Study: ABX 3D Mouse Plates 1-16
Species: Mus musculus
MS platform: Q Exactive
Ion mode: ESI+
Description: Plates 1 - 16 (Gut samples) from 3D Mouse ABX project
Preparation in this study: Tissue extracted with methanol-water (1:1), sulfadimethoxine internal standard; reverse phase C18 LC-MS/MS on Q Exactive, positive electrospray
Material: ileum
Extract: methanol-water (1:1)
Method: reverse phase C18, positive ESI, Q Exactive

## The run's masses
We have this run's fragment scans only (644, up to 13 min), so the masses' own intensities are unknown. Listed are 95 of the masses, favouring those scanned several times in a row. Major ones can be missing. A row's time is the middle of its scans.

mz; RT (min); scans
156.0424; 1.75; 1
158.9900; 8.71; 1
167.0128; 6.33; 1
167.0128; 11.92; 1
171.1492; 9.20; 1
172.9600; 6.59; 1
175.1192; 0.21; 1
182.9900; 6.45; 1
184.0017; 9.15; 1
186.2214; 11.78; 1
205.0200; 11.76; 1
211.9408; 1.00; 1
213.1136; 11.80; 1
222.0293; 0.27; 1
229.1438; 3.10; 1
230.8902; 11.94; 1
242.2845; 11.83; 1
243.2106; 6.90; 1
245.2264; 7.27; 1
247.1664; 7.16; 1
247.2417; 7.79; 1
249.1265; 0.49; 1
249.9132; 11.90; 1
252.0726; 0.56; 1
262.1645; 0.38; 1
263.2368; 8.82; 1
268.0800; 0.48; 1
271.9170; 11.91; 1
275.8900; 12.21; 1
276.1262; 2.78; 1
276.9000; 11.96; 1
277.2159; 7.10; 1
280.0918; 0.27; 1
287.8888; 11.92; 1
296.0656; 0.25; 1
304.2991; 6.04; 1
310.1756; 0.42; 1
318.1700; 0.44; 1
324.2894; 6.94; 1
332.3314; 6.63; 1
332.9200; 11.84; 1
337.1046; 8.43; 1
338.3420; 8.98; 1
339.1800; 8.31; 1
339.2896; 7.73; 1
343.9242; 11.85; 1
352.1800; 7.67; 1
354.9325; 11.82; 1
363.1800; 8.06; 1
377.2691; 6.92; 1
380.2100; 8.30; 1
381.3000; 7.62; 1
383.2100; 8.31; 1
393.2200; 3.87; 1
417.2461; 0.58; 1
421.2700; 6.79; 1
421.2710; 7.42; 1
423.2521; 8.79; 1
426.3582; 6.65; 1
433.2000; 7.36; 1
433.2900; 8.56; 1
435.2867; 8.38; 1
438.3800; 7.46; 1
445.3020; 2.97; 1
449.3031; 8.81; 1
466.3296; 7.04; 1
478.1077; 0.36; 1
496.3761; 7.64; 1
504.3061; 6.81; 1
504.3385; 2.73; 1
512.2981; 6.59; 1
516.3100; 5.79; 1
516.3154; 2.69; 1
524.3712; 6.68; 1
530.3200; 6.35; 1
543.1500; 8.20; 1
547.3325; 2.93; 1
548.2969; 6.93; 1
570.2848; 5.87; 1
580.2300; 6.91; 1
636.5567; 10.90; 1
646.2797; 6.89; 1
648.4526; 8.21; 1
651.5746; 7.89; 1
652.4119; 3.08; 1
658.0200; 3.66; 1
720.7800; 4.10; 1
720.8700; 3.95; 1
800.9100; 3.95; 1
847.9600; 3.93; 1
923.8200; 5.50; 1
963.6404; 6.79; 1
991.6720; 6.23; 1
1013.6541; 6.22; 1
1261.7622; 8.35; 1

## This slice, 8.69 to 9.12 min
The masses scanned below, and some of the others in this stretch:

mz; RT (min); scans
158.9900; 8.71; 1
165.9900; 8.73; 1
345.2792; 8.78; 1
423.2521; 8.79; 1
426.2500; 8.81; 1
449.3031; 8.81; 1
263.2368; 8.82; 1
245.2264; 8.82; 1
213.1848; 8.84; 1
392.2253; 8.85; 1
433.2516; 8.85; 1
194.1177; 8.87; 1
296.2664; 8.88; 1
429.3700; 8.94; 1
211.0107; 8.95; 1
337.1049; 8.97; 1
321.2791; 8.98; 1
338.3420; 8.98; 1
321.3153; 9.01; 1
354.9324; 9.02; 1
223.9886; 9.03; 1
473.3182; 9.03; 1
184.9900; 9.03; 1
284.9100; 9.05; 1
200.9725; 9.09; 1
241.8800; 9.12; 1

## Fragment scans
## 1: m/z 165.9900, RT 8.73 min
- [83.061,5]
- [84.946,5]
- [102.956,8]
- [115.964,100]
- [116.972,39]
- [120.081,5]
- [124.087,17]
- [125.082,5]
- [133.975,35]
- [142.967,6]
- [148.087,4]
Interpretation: Likely inorganic or metal-containing ion. Estimated probability 0.80.

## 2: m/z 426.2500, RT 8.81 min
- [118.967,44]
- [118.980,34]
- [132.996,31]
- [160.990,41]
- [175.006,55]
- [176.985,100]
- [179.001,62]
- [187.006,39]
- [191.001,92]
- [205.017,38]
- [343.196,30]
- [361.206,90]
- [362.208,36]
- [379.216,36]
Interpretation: Probably not a sample metabolite as such: calcium adduct ion, CaC17H39N4O4Na+. Estimated probability 0.57.

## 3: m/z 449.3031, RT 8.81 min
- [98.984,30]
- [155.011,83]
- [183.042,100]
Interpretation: Tentative composition C23H46O6P+. A better scan would help confirm this. Estimated probability 0.69.

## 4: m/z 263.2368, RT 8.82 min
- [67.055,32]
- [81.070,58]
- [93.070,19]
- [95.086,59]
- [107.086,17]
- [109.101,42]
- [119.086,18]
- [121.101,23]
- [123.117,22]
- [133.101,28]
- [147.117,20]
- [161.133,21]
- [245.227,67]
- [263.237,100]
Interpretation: Ion formula C18H31O+; adduct and structure open. Estimated probability 1.00.

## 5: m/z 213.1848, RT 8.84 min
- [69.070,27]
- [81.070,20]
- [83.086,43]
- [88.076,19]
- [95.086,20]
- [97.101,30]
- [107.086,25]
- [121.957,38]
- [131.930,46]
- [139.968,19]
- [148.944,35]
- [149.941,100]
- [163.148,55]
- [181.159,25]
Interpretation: Ion formula C13H25O2+; adduct and structure open.

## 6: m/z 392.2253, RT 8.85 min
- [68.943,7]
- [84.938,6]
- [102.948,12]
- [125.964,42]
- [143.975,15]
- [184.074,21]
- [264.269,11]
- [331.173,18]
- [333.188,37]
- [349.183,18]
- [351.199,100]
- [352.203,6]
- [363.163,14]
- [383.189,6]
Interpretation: Formula candidates: C22H34NO3S+ 0.91. The first would be C22H33NO3S as [M+H]+.

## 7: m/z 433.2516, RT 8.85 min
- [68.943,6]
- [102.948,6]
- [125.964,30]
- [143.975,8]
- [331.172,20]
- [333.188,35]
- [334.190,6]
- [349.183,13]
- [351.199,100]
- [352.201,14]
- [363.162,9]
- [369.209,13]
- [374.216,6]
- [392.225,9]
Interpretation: Formula candidates: C24H37N2O3S+ 0.10.

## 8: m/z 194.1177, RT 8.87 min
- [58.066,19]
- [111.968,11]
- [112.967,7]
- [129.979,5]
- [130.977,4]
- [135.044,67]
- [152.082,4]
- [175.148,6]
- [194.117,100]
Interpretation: Ion formula C11H16NO2+; adduct and structure open. A better scan would help confirm this. Estimated probability 0.97.
Candidates for C11H16NO2 [M]+, with the chance of each: (4-carboxyphenyl)methyl-trimethylazanium, C[N+](C)(C)Cc1ccc(C(=O)O)cc1, p=0.47 | other, p=0.53

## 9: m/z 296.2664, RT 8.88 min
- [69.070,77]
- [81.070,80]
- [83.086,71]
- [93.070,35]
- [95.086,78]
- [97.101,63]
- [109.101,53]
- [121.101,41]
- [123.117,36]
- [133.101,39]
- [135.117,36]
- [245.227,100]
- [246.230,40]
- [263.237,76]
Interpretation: Probably FA 18:2 methyl ester, C19H34O2, as [M+H]+. What was isolated is the M+1 isotope of that ion. Estimated probability 0.75.

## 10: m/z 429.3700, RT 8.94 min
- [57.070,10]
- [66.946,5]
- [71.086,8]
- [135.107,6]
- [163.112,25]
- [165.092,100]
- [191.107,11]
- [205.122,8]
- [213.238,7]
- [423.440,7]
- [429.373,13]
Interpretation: Formula candidates: C24H49N2O4+ 0.23; C27H50NaO2+ 0.11. Low-mass fragments fit 165.092 C10H13O2+, 163.112 C11H15O+, 71.086 C5H11+, 57.070 C4H9+.

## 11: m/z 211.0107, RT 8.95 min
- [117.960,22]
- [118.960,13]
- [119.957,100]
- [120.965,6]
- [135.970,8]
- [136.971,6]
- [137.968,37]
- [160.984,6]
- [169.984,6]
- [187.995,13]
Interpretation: Likely inorganic or metal-containing ion. Estimated probability 0.80.

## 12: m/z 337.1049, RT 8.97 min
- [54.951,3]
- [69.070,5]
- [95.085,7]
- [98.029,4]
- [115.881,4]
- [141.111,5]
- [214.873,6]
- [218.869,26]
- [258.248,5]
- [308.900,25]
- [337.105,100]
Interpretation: Tentative composition C18H18NaO5+. A better scan would help confirm this.

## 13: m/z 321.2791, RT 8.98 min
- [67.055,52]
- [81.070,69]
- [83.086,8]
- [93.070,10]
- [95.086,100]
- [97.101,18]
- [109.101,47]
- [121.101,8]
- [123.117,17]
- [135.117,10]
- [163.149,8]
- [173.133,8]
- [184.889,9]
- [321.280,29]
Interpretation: Tentatively the lipid FA 20:2;O methyl ester (C21H38O3, [M+H-H2O]+). Estimated probability 0.83.

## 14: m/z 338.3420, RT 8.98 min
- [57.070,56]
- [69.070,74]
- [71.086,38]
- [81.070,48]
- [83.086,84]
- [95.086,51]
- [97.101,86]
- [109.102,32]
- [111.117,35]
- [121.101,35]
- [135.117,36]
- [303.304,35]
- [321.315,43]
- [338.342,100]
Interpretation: Ion C22H44NO+, likely [M+H]+ of C22H43NO; structure open. Estimated probability 0.95. Class: Fatty Acyls.

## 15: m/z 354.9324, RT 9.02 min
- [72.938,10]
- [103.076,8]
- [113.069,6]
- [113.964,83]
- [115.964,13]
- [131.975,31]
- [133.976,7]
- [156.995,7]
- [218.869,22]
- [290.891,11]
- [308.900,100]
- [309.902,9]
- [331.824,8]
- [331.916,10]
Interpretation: Likely inorganic or metal-containing ion. Estimated probability 0.80.

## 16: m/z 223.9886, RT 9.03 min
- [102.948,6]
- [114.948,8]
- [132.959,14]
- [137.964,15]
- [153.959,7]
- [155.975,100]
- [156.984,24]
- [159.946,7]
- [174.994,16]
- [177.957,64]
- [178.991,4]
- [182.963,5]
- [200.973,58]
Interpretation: Likely inorganic or metal-containing ion. Estimated probability 0.80.

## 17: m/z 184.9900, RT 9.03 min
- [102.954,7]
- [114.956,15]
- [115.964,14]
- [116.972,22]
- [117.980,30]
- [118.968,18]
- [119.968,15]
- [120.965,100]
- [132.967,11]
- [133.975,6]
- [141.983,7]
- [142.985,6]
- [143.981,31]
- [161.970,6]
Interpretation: Likely inorganic or metal-containing ion. Estimated probability 0.80.

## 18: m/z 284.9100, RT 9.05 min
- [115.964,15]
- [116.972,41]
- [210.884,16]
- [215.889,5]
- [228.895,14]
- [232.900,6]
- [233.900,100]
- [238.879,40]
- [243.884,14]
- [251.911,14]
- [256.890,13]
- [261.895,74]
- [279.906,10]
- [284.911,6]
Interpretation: Likely inorganic or metal-containing ion. Estimated probability 0.80.

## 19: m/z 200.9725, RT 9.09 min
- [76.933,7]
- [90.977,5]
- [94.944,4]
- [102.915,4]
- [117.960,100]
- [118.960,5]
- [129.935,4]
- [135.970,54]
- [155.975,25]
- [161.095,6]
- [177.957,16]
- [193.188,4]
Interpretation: Likely inorganic or metal-containing ion. Estimated probability 0.80.

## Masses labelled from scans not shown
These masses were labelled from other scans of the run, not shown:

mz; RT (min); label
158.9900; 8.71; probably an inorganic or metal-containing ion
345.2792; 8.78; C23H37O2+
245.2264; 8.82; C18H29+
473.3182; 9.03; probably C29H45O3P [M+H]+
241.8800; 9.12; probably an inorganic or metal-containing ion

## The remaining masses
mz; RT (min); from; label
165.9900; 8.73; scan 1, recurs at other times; probably an inorganic or metal-containing ion (perhaps background, or a peak's tail)
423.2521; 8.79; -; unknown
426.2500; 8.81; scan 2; probably a calcium adduct ion
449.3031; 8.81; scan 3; tentatively C23H46O6P+
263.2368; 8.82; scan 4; C18H31O+
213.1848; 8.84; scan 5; probably C13H25O2+
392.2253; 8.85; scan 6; unknown
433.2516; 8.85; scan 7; unknown
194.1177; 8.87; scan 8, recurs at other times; probably C11H16NO2+ (perhaps background, or a peak's tail)
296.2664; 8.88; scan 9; perhaps an isotope peak of C19H35O2+
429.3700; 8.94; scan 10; unknown
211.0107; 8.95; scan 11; probably an inorganic or metal-containing ion
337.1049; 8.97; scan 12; tentatively C18H18NaO5+
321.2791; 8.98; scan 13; tentatively FA 20:2;O methyl ester, C21H38O3 [M+H-H2O]+
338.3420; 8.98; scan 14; probably C22H43NO [M+H]+
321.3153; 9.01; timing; probably [M+H-NH3]+ of the molecule that gives 338.3420 (C22H43NO)
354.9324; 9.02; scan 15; probably an inorganic or metal-containing ion
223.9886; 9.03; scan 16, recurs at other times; probably an inorganic or metal-containing ion (perhaps background, or a peak's tail)
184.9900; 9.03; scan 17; probably an inorganic or metal-containing ion
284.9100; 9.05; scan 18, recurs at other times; probably an inorganic or metal-containing ion (perhaps background, or a peak's tail)
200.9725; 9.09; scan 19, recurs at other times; probably an inorganic or metal-containing ion (perhaps background, or a peak's tail)

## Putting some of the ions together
- At 8.98 min, 2 masses probably come from one molecule, C22H43NO: 338.3420 [M+H]+ and 321.3153 [M+H-NH3]+.